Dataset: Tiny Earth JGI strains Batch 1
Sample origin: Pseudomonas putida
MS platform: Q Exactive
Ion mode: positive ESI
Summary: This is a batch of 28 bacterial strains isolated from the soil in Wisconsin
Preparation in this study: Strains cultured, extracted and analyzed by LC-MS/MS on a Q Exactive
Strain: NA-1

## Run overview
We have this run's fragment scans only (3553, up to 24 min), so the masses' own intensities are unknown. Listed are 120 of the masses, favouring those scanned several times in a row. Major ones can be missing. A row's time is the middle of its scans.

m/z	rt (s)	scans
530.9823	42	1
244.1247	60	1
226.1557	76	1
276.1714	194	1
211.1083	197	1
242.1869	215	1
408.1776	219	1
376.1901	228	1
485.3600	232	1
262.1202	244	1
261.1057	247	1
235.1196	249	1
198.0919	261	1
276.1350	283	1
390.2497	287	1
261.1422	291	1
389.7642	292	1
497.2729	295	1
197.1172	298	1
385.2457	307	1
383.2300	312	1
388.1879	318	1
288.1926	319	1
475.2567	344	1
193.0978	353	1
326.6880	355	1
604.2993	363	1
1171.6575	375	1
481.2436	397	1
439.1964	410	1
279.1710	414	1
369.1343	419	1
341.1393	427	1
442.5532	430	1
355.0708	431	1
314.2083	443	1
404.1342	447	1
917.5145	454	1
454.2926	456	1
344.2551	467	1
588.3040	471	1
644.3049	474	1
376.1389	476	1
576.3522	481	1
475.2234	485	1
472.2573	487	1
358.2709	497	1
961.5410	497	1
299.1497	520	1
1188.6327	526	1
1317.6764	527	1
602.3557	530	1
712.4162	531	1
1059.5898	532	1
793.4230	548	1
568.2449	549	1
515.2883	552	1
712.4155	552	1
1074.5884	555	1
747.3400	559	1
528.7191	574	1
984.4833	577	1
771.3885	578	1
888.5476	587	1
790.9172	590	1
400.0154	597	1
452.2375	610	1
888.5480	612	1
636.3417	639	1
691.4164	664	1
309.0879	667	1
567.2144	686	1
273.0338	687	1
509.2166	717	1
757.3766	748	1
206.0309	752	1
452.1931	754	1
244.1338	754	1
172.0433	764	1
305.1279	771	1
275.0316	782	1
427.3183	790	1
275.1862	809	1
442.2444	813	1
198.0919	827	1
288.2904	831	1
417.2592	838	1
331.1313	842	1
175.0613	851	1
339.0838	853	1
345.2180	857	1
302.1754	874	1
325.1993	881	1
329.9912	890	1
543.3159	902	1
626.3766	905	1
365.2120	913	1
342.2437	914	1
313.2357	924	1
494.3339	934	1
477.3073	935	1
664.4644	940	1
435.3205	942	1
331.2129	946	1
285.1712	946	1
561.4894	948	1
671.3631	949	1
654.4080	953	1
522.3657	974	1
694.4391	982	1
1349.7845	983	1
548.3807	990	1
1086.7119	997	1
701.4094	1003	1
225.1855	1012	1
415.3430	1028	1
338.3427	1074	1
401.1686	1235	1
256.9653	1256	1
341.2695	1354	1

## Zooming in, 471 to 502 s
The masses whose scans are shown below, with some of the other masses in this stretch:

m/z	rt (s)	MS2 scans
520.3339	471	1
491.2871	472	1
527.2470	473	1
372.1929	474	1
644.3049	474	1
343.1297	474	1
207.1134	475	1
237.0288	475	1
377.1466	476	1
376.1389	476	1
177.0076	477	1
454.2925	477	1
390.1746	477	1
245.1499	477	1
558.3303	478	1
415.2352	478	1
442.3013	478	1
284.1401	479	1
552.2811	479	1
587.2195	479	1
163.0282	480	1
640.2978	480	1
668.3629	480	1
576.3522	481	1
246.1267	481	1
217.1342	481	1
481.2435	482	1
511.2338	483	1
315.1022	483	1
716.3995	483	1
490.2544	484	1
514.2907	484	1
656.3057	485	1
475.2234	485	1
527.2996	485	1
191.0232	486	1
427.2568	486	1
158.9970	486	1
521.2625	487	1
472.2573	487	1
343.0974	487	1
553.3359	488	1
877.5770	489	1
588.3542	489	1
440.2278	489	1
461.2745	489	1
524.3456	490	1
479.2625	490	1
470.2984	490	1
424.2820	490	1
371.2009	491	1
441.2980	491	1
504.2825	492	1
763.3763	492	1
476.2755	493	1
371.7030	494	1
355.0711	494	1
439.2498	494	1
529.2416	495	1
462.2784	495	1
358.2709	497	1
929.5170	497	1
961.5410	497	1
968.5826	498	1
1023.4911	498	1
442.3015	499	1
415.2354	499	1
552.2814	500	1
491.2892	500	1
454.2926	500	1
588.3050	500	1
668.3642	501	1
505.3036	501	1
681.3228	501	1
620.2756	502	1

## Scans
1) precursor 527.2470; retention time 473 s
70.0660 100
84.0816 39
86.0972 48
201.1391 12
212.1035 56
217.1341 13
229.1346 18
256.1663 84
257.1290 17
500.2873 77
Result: By mass alone: 86.0972 C5H12N+, 84.0816 C5H10N+. Often a marker: 86.0972 (leucine or isoleucine immonium), 84.0816 (lysine or pipecolate immonium); isomers are possible.

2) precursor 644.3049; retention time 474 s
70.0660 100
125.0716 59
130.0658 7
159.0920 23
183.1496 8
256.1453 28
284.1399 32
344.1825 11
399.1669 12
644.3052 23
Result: C30H42N7O9+; most likely C30H41N7O9 as [M+H]+. No structure assigned. Confidence 0.94.
Peak formulas, by exact mass: m/z 70.0660 C4H8N+ | m/z 125.0716 C6H9N2O+ | m/z 130.0658 C9H8N+ | m/z 159.0920 C10H11N2+ | m/z 183.1496 C10H19N2O+ | m/z 256.1453 C15H18N3O+ | m/z 284.1399 C16H18N3O2+ | m/z 344.1825 C15H26N3O6+ | m/z 644.3052 precursor

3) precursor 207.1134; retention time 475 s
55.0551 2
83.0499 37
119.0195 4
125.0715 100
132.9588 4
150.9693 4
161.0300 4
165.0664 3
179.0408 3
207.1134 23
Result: C11H15N2O2+; most likely C11H14N2O2 as [M+H]+. No structure assigned. Confidence 0.88.
Peak formulas, by exact mass: m/z 83.0499 C5H7O+ (loss of C6H8N2O) | m/z 125.0715 C6H9N2O+ (loss of C5H6O) | m/z 207.1134 precursor

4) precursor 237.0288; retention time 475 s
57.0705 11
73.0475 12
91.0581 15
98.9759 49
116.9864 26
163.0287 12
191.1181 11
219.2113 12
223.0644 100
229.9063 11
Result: Likely siloxane background ion. Confidence 0.95.

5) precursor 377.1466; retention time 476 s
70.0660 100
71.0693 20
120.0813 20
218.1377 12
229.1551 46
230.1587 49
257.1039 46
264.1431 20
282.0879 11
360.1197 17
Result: Tentatively Riboflavin, Cc1cc2nc3c(=O)[nH]c(=O)nc-3n(CC(O)C(O)C(O)CO)c2cc1C or a related isomer (C17H20N4O6, [M+H]+). Confidence 0.58.
Peak formulas, by exact mass: m/z 70.0660 C4H8N+ | m/z 120.0813 C8H10N+ | m/z 282.0879 C15H12N3O3+ | m/z 360.1197 C17H18N3O6+ (loss of NH3)
Possible structures for C17H20N4O6 [M+H]+ (probability): Riboflavin, Cc1cc2nc3c(=O)[nH]c(=O)nc-3n(CC(O)C(O)C(O)CO)c2cc1C, p=45% | Cc1cc(CC(O)C(O)C(O)CO)c2nc3[nH]c(=O)[nH]c(=O)c3nc2c1C, p=4% | none of these, p=51%

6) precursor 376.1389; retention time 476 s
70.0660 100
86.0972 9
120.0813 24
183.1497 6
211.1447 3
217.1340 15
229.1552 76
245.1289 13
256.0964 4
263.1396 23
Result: By mass alone: 120.0813 C8H10N+, 86.0972 C5H12N+. Often a marker: 120.0813 (phenylalanine immonium); isomers are possible.

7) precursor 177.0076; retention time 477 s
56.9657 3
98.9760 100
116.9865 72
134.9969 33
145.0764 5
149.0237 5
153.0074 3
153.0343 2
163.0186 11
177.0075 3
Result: Likely calcium adduct ion: CaC4H9O5+. Confidence 0.91.

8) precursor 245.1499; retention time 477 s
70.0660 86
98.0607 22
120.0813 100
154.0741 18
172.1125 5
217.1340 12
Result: Best ion formula, uncertain: C11H21N2O4+. Confidence 0.67. Class: Carboxylic acids and derivatives. This scan alone may not settle the call.
Peak formulas, by exact mass: m/z 70.0660 C4H8N+ (loss of C7H13NO4) | m/z 98.0607 C5H8NO+ (loss of C6H13NO3) | m/z 120.0813 C8H10N+ | m/z 154.0741 C7H10N2O2+•

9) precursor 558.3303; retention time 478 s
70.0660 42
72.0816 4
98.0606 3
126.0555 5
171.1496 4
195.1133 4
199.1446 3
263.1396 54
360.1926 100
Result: Tentatively CC(C)C(N)C(=O)NC(C(=O)N1CCCC1C(=O)N1CCCC1C(=O)NC(Cc1ccccc1)C(=O)O)C(C)C or a related isomer (C29H43N5O6, [M+H]+). Confidence 0.67. Class: Polypeptides.
Peak formulas, by exact mass: m/z 70.0660 C4H8N+ | m/z 72.0816 C4H10N+ | m/z 126.0555 C6H8NO2+ | m/z 263.1396 C14H19N2O3+ | m/z 360.1926 C19H26N3O4+ (loss of C10H18N2O2)

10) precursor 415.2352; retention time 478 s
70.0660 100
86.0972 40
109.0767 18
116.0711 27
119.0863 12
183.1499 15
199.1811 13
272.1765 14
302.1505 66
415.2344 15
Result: C22H31N4O4+; most likely C22H30N4O4 as [M+H]+. No structure assigned. Confidence 0.95. Class: Carboxylic acids and derivatives.
Peak formulas, by exact mass: m/z 70.0660 C4H8N+ | m/z 86.0972 C5H12N+ | m/z 109.0767 C6H9N2+ | m/z 116.0711 C5H10NO2+ | m/z 119.0863 C9H11+ | m/z 183.1499 C10H19N2O+ | m/z 199.1811 C11H23N2O+ | m/z 272.1765 C16H22N3O+ (loss of C6H9NO3) | m/z 302.1505 C16H20N3O3+ (loss of C6H11NO) | m/z 415.2344 precursor
Possible structures for C22H30N4O4 [M+H]+ (probability): CC(C)CC(N)C(=O)N1CCCC1C(=O)NC(Cc1c[nH]c2ccccc12)C(=O)O, p=17% | CCC(C)C(N)C(=O)N1CCCC1C(=O)NC(Cc1c[nH]c2ccccc12)C(=O)O, p=6% | none of these, p=77%

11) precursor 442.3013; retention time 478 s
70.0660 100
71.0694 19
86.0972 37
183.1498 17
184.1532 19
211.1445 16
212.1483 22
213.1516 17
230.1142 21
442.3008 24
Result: By mass alone: 86.0972 C5H12N+. Often a marker: 86.0972 (leucine or isoleucine immonium); isomers are possible.

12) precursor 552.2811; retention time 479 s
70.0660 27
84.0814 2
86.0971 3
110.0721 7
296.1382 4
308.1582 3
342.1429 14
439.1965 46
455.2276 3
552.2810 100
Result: C27H39N5NaO6+; most likely C27H39N5O6 as [M+Na]+. No structure assigned. Confidence 0.92.
Peak formulas, by exact mass: m/z 70.0660 C4H8N+ | m/z 84.0814 C5H10N+ | m/z 86.0971 C5H12N+ | m/z 110.0721 C5H8N3+ | m/z 296.1382 C15H19N3NaO2+ | m/z 308.1582 C10H22N5O6+ | m/z 439.1965 C21H28N4NaO5+ (loss of C6H11NO) | m/z 455.2276 C22H32N4NaO5+ (loss of C5H7NO) | m/z 552.2810 precursor
Possible structures for C27H39N5O6 [M+Na]+ (probability): CCC(C)C(NC(=O)C1CCCN1C(=O)C(Cc1ccccc1)NC(=O)CNC(=O)C1CCCN1)C(=O)O (in silico), p=7% | CCC(C)C(NC(=O)C1CCCN1C(=O)C(Cc1ccccc1)NC(=O)C1CCCN1C(=O)CN)C(=O)O, p=4% | CC(C)CC(NC(=O)C1CCCN1C(=O)C(Cc1ccccc1)NC(=O)CNC(=O)C1CCCN1)C(=O)O (in silico), p=3% | none of these, p=86%

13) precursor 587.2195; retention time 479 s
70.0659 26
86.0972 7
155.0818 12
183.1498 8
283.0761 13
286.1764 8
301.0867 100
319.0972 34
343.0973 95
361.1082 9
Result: By mass alone: 155.0818 C7H11N2O2+, 86.0972 C5H12N+, 70.0659 C4H8N+. Often a marker: 70.0659 (proline immonium); isomers are possible.

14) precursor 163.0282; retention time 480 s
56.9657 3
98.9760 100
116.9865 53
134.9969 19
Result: Likely inorganic or metal-containing ion. Confidence 0.80.

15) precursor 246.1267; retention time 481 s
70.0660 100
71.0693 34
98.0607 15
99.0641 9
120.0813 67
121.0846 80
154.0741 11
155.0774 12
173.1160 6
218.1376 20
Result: By mass alone: 120.0813 C8H10N+, 98.0607 C5H8NO+. Often a marker: 120.0813 (phenylalanine immonium); isomers are possible.

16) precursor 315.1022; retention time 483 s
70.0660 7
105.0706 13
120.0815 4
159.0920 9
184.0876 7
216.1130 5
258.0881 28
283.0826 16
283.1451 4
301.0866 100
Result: By mass alone: 159.0920 C10H11N2+, 105.0706 C8H9+, 70.0660 C4H8N+.

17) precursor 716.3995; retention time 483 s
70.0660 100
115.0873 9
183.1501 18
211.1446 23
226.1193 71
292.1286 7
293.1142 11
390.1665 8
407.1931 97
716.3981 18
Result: C35H54N7O9+; most likely C35H53N7O9 as [M+H]+. No structure assigned. This scan alone may not settle the call. Confidence 0.77.
Peak formulas, by exact mass: m/z 70.0660 C4H8N+ | m/z 115.0873 C5H11N2O+ | m/z 183.1501 C10H19N2O+ | m/z 211.1446 C11H19N2O2+ | m/z 226.1193 C10H16N3O3+ | m/z 293.1142 C14H17N2O5+ | m/z 716.3981 precursor

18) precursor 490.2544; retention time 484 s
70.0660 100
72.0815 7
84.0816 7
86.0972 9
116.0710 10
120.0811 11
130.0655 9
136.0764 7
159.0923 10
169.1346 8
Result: By mass alone: 169.1346 C9H17N2O+, 159.0923 C10H11N2+, 136.0764 C8H10NO+, 130.0655 C9H8N+, 120.0811 C8H10N+, 116.0710 C5H10NO2+, 86.0972 C5H12N+, 84.0816 C5H10N+, 72.0815 C4H10N+.

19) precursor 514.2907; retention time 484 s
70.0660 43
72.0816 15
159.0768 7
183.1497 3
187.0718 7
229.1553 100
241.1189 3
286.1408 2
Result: Composition C23H40N5O8+; not identified further. Confidence 0.99.
Peak formulas, by exact mass: m/z 70.0660 C4H8N+ | m/z 72.0816 C4H10N+ | m/z 159.0768 C6H11N2O3+ | m/z 187.0718 C7H11N2O4+ | m/z 229.1553 C11H21N2O3+

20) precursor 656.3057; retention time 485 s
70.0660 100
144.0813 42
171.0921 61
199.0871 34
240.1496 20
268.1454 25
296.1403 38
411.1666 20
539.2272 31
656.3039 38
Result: C31H42N7O9+; most likely C31H41N7O9 as [M+H]+. No structure assigned. Confidence 0.85.
Peak formulas, by exact mass: m/z 70.0660 C4H8N+ | m/z 144.0813 C10H10N+ | m/z 171.0921 C11H11N2+ | m/z 199.0871 C12H11N2O+ | m/z 268.1454 C16H18N3O+ | m/z 296.1403 C17H18N3O2+ | m/z 411.1666 C20H27O9+ | m/z 539.2272 C26H31N6O7+ (loss of C5H11NO2) | m/z 656.3039 precursor
Possible structures for C31H41N7O9 [M+H]+ (probability): CC(C)C(NC(=O)C(CCC(N)=O)NC(=O)C(CC(=O)O)NC(=O)C1Cc2c([nH]c3ccccc23)CN1C(=O)C1CCCN1)C(=O)O (in silico), p=11% | none of these, p=89%

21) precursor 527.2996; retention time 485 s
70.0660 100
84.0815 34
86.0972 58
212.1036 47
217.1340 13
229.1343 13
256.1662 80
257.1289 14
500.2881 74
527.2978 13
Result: Best ion formula, uncertain: C27H39N6O5+. This ion alone may not settle the call. Confidence 0.64.
Peak formulas, by exact mass: m/z 70.0660 C4H8N+ | m/z 84.0815 C5H10N+ | m/z 86.0972 C5H12N+ | m/z 212.1036 C9H14N3O3+ | m/z 217.1340 C13H17N2O+ | m/z 229.1343 C14H17N2O+ | m/z 256.1662 C12H22N3O3+ | m/z 257.1289 C15H17N2O2+ | m/z 500.2881 C26H38N5O5+ (loss of HCN) | m/z 527.2978 precursor

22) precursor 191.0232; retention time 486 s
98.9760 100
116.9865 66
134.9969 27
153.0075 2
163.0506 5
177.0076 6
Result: Likely calcium adduct ion: CaC5H11O5+. Confidence 0.88.

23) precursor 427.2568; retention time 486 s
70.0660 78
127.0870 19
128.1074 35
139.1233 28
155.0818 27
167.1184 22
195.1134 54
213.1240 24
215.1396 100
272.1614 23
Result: C20H35N4O6+; most likely C20H34N4O6 as [M+H]+. No structure assigned. Confidence 0.88. Class: Polypeptides.
Peak formulas, by exact mass: m/z 70.0660 C4H8N+ | m/z 127.0870 C6H11N2O+ | m/z 128.1074 C7H14NO+ | m/z 139.1233 C8H15N2+ | m/z 155.0818 C7H11N2O2+ | m/z 167.1184 C9H15N2O+ | m/z 195.1134 C10H15N2O2+ | m/z 213.1240 C10H17N2O3+ | m/z 215.1396 C10H19N2O3+ | m/z 272.1614 C12H22N3O4+ (loss of C8H13NO2)
Possible structures for C20H34N4O6 [M+H]+ (probability): CC(=O)NC(CC(C)C)C(=O)NCC(=O)N1CCCC1C(=O)NC(C(=O)O)C(C)C (in silico), p=12% | none of these, p=88%

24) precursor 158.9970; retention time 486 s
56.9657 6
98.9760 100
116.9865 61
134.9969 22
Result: Likely inorganic or metal-containing ion. Confidence 0.80.

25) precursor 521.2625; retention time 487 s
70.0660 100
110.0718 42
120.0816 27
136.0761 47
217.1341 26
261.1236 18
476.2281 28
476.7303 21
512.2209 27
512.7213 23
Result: Best ion formula, uncertain: C25H37N4O8+. Confidence 0.82.
Peak formulas, by exact mass: m/z 70.0660 C4H8N+ | m/z 110.0718 C5H8N3+ | m/z 120.0816 C8H10N+ | m/z 136.0761 C8H10NO+ | m/z 217.1341 C13H17N2O+ | m/z 261.1236 C14H17N2O3+ | m/z 476.2281 C23H32N4O7+•

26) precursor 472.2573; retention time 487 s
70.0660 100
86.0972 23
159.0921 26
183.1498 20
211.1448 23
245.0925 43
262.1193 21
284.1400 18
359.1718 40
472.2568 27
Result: C24H34N5O5+; most likely C24H33N5O5 as [M+H]+. No structure assigned. Confidence 0.99. Class: Polypeptides.
Peak formulas, by exact mass: m/z 70.0660 C4H8N+ | m/z 86.0972 C5H12N+ | m/z 159.0921 C10H11N2+ | m/z 183.1498 C10H19N2O+ | m/z 211.1448 C11H19N2O2+ | m/z 245.0925 C13H13N2O3+ | m/z 262.1193 C13H16N3O3+ | m/z 284.1400 C16H18N3O2+ (loss of C8H16N2O3) | m/z 359.1718 C18H23N4O4+ (loss of C6H11NO) | m/z 472.2568 precursor
Possible structures for C24H33N5O5 [M+H]+ (probability): CC(C)CC(N)C(=O)N1CCCC1C(=O)NC(Cc1c[nH]c2ccccc12)C(=O)NCC(=O)O (in silico), p=11% | CCC(C)C(N)C(=O)N1CCCC1C(=O)NC(Cc1c[nH]c2ccccc12)C(=O)NCC(=O)O (in silico), p=4% | none of these, p=85%

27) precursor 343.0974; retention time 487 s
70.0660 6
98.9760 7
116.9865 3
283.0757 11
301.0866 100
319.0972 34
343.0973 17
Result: Losses from the precursor: C2H2O to 301.0866, C2H4O2 to 283.0757. Tentative formulas, best first: C22H15O4+ 0.78. Assuming C22H15O4+: fragment formulas: 301.0866 C20H13O3+, 283.0757 C20H11O2+.

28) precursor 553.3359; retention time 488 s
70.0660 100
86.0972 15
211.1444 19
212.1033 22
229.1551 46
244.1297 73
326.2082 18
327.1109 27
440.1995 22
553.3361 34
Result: C26H45N6O7+; most likely C26H44N6O7 as [M+H]+. No structure assigned. Confidence 0.79.
Peak formulas, by exact mass: m/z 70.0660 C4H8N+ | m/z 86.0972 C5H12N+ | m/z 211.1444 C11H19N2O2+ | m/z 212.1033 C9H14N3O3+ | m/z 229.1551 C11H21N2O3+ | m/z 244.1297 C10H18N3O4+ | m/z 326.2082 C16H28N3O4+ | m/z 553.3361 precursor
Possible structures for C26H44N6O7 [M+H]+ (probability): CC(C)CC(N)C(=O)N1CCCC1C(=O)NC(C(=O)N1CCCC1C(=O)NC(CCC(N)=O)C(=O)O)C(C)C, p=20% | none of these, p=80%

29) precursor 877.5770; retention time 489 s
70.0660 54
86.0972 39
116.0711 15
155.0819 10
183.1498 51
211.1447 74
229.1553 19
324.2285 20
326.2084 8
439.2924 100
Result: Composition C44H77N8O10+; not identified further. Confidence 0.99. Class: Polypeptides.
Peak formulas, by exact mass: m/z 70.0660 C4H8N+ | m/z 86.0972 C5H12N+ | m/z 116.0711 C5H10NO2+ | m/z 155.0819 C7H11N2O2+ | m/z 183.1498 C10H19N2O+ | m/z 211.1447 C11H19N2O2+ | m/z 229.1553 C11H21N2O3+ | m/z 324.2285 C15H28N6O2+• | m/z 326.2084 C16H28N3O4+

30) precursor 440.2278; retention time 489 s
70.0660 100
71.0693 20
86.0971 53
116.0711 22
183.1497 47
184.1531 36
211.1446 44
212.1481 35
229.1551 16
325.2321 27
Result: By mass alone: 116.0711 C5H10NO2+, 86.0971 C5H12N+. Often a marker: 86.0971 (leucine or isoleucine immonium); isomers are possible.

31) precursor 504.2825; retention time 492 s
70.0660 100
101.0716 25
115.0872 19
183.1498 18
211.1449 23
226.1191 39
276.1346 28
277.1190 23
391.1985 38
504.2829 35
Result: C25H38N5O6+; most likely C25H37N5O6 as [M+H]+. No structure assigned. Confidence 0.99.
Peak formulas, by exact mass: m/z 70.0660 C4H8N+ | m/z 101.0716 C4H9N2O+ | m/z 115.0872 C5H11N2O+ | m/z 183.1498 C10H19N2O+ | m/z 211.1449 C11H19N2O2+ | m/z 226.1191 C10H16N3O3+ | m/z 276.1346 C14H18N3O3+ | m/z 277.1190 C14H17N2O4+ | m/z 391.1985 C19H27N4O5+ (loss of C6H11NO) | m/z 504.2829 precursor

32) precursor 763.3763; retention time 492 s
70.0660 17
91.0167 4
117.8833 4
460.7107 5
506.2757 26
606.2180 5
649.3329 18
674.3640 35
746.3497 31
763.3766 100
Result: C36H52N8NaO9+; most likely C36H52N8O9 as [M+Na]+. No structure assigned. Confidence 0.77.
Peak formulas, by exact mass: m/z 70.0660 C4H8N+ | m/z 746.3497 C36H49N7NaO9+ (loss of NH3) | m/z 763.3766 precursor

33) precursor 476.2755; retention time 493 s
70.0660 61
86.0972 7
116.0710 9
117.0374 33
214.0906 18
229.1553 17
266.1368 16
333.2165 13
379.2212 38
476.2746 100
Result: C23H39N3NaO6+; most likely C23H39N3O6 as [M+Na]+. No structure assigned. This ion alone may not settle the call. Confidence 0.73.
Peak formulas, by exact mass: m/z 70.0660 C4H8N+ | m/z 86.0972 C5H12N+ | m/z 116.0710 C5H10NO2+ | m/z 229.1553 C11H21N2O3+ | m/z 333.2165 C17H30N2NaO3+ (loss of C6H9NO3) | m/z 379.2212 C18H32N2NaO5+ (loss of C5H7NO) | m/z 476.2746 precursor

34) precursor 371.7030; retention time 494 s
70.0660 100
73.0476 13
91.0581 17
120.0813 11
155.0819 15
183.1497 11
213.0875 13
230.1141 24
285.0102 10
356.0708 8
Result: By mass alone: 155.0819 C7H11N2O2+, 120.0813 C8H10N+.

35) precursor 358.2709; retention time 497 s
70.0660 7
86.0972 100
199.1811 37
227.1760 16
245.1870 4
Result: C18H36N3O4+; most likely C18H35N3O4 as [M+H]+. No structure assigned. Confidence 0.99.
Peak formulas, by exact mass: m/z 70.0660 C4H8N+ | m/z 86.0972 C5H12N+ | m/z 199.1811 C11H23N2O+ (loss of C7H13NO3) | m/z 227.1760 C12H23N2O2+ (loss of C6H13NO2)
Possible structures for C18H35N3O4 [M+H]+ (probability): Leu-leu-leu, CC(C)CC(N)C(=O)NC(CC(C)C)C(=O)NC(CC(C)C)C(=O)O, p=15% | Ile-Ile-Ile, CCC(C)C(N)C(=O)NC(C(=O)NC(C(=O)O)C(C)CC)C(C)CC, p=4% | none of these, p=81%

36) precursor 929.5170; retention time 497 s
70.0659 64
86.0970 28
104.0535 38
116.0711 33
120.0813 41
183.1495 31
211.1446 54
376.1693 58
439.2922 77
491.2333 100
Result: By mass alone: 120.0813 C8H10N+, 116.0711 C5H10NO2+, 86.0970 C5H12N+, 70.0659 C4H8N+. Often a marker: 120.0813 (phenylalanine immonium), 86.0970 (leucine or isoleucine immonium), 70.0659 (proline immonium); isomers are possible.

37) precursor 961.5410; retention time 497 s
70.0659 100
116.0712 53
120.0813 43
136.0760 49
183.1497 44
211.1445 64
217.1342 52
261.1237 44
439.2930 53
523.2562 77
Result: Best ion formula, uncertain: C50H73N8O11+. Confidence 0.69.
Peak formulas, by exact mass: m/z 70.0659 C4H8N+ | m/z 116.0712 C5H10NO2+ | m/z 120.0813 C8H10N+ | m/z 136.0760 C8H10NO+ | m/z 183.1497 C10H19N2O+ | m/z 211.1445 C11H19N2O2+ | m/z 217.1342 C13H17N2O+ | m/z 261.1237 C14H17N2O3+

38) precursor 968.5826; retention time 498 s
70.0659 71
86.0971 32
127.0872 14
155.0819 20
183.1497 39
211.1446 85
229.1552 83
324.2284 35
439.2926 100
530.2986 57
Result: By mass alone: 155.0819 C7H11N2O2+, 127.0872 C6H11N2O+, 86.0971 C5H12N+, 70.0659 C4H8N+. Often a marker: 86.0971 (leucine or isoleucine immonium), 70.0659 (proline immonium); isomers are possible.

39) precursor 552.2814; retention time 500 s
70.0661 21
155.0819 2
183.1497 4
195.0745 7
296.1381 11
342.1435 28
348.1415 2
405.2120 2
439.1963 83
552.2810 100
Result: C27H39N5NaO6+; most likely C27H39N5O6 as [M+Na]+. No structure assigned. Confidence 0.94.
Peak formulas, by exact mass: m/z 70.0661 C4H8N+ | m/z 183.1497 C10H19N2O+ | m/z 195.0745 C7H12N2NaO3+ | m/z 296.1381 C15H19N3NaO2+ | m/z 342.1435 C16H21N3NaO4+ | m/z 439.1963 C21H28N4NaO5+ (loss of C6H11NO) | m/z 552.2810 precursor
Possible structures for C27H39N5O6 [M+Na]+ (probability): CCC(C)C(NC(=O)C1CCCN1C(=O)C(Cc1ccccc1)NC(=O)CNC(=O)C1CCCN1)C(=O)O (in silico), p=7% | CCC(C)C(NC(=O)C1CCCN1C(=O)C(Cc1ccccc1)NC(=O)C1CCCN1C(=O)CN)C(=O)O, p=4% | CC(C)CC(NC(=O)C1CCCN1C(=O)C(Cc1ccccc1)NC(=O)CNC(=O)C1CCCN1)C(=O)O (in silico), p=3% | none of these, p=86%

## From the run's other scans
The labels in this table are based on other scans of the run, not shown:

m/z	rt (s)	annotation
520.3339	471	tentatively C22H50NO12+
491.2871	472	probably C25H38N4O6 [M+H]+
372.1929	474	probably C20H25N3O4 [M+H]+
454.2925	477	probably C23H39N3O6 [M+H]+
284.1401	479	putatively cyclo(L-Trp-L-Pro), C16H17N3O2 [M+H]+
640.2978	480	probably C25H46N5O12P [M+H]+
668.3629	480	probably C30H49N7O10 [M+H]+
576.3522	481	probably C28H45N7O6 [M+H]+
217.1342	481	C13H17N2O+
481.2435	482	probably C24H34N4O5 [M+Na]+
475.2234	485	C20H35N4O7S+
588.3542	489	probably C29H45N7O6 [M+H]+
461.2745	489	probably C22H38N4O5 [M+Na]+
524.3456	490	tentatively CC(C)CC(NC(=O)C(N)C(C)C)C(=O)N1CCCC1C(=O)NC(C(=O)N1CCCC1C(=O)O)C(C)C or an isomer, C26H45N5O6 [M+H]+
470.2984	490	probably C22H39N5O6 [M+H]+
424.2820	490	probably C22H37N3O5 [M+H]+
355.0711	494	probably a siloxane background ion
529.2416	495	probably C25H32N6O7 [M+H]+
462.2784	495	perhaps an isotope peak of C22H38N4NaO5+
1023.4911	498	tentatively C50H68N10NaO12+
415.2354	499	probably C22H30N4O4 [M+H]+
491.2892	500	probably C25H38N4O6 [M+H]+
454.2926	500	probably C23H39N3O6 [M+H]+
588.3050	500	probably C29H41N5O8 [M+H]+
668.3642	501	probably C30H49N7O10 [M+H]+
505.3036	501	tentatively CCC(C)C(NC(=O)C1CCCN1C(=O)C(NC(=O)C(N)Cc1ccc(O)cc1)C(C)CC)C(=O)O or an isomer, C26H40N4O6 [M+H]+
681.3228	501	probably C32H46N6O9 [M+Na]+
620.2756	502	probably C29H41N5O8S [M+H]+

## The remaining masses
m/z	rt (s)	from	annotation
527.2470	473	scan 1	no label
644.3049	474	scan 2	probably C30H41N7O9 [M+H]+
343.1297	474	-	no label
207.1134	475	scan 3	probably C11H14N2O2 [M+H]+
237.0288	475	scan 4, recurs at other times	probably a siloxane background ion (perhaps background, or a peak's tail)
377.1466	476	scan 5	tentatively Riboflavin or an isomer, C17H20N4O6 [M+H]+
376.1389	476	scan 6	no label
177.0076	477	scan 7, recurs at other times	probably a calcium adduct ion (perhaps background, or a peak's tail)
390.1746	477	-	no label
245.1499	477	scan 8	tentatively C11H21N2O4+
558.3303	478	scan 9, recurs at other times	tentatively CC(C)C(N)C(=O)NC(C(=O)N1CCCC1C(=O)N1CCCC1C(=O)NC(Cc1ccccc1)C(=O)O)C(C)C or an isomer, C29H43N5O6 [M+H]+ (perhaps background, or a peak's tail)
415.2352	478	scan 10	probably C22H30N4O4 [M+H]+
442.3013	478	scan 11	no label
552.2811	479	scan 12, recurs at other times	probably C27H39N5O6 [M+Na]+ (perhaps background, or a peak's tail)
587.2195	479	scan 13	no label
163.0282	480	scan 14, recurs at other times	probably an inorganic or metal-containing ion (perhaps background, or a peak's tail)
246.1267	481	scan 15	no label
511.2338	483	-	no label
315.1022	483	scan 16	no label
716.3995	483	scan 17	probably C35H53N7O9 [M+H]+
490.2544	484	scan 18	no label
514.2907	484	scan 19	C23H40N5O8+
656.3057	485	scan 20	probably C31H41N7O9 [M+H]+
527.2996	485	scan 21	tentatively C27H39N6O5+
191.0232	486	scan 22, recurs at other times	probably a calcium adduct ion (perhaps background, or a peak's tail)
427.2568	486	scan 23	probably C20H34N4O6 [M+H]+
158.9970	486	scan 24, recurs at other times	probably an inorganic or metal-containing ion (perhaps background, or a peak's tail)
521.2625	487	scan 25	tentatively C25H37N4O8+
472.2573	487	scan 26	probably C24H33N5O5 [M+H]+
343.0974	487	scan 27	no label
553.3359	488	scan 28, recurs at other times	probably C26H44N6O7 [M+H]+ (perhaps background, or a peak's tail)
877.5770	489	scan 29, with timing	probably [2M+H]+ of the molecule that gives 461.2745 (C22H38N4O5)
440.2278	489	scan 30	no label
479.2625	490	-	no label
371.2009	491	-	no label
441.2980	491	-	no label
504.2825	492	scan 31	probably C25H37N5O6 [M+H]+
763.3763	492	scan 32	probably C36H52N8O9 [M+Na]+
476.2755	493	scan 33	probably C23H39N3O6 [M+Na]+
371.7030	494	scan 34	no label
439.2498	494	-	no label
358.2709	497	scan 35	probably C18H35N3O4 [M+H]+
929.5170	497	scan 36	no label
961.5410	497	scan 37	tentatively C50H73N8O11+
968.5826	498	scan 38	no label
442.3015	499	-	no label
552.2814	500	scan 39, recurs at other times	probably C27H39N5O6 [M+Na]+ (perhaps background, or a peak's tail)

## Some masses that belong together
- At 489 s, 2 masses probably come from one molecule, C22H38N4O5: 461.2745 [M+Na]+ and 877.5770 [2M+H]+.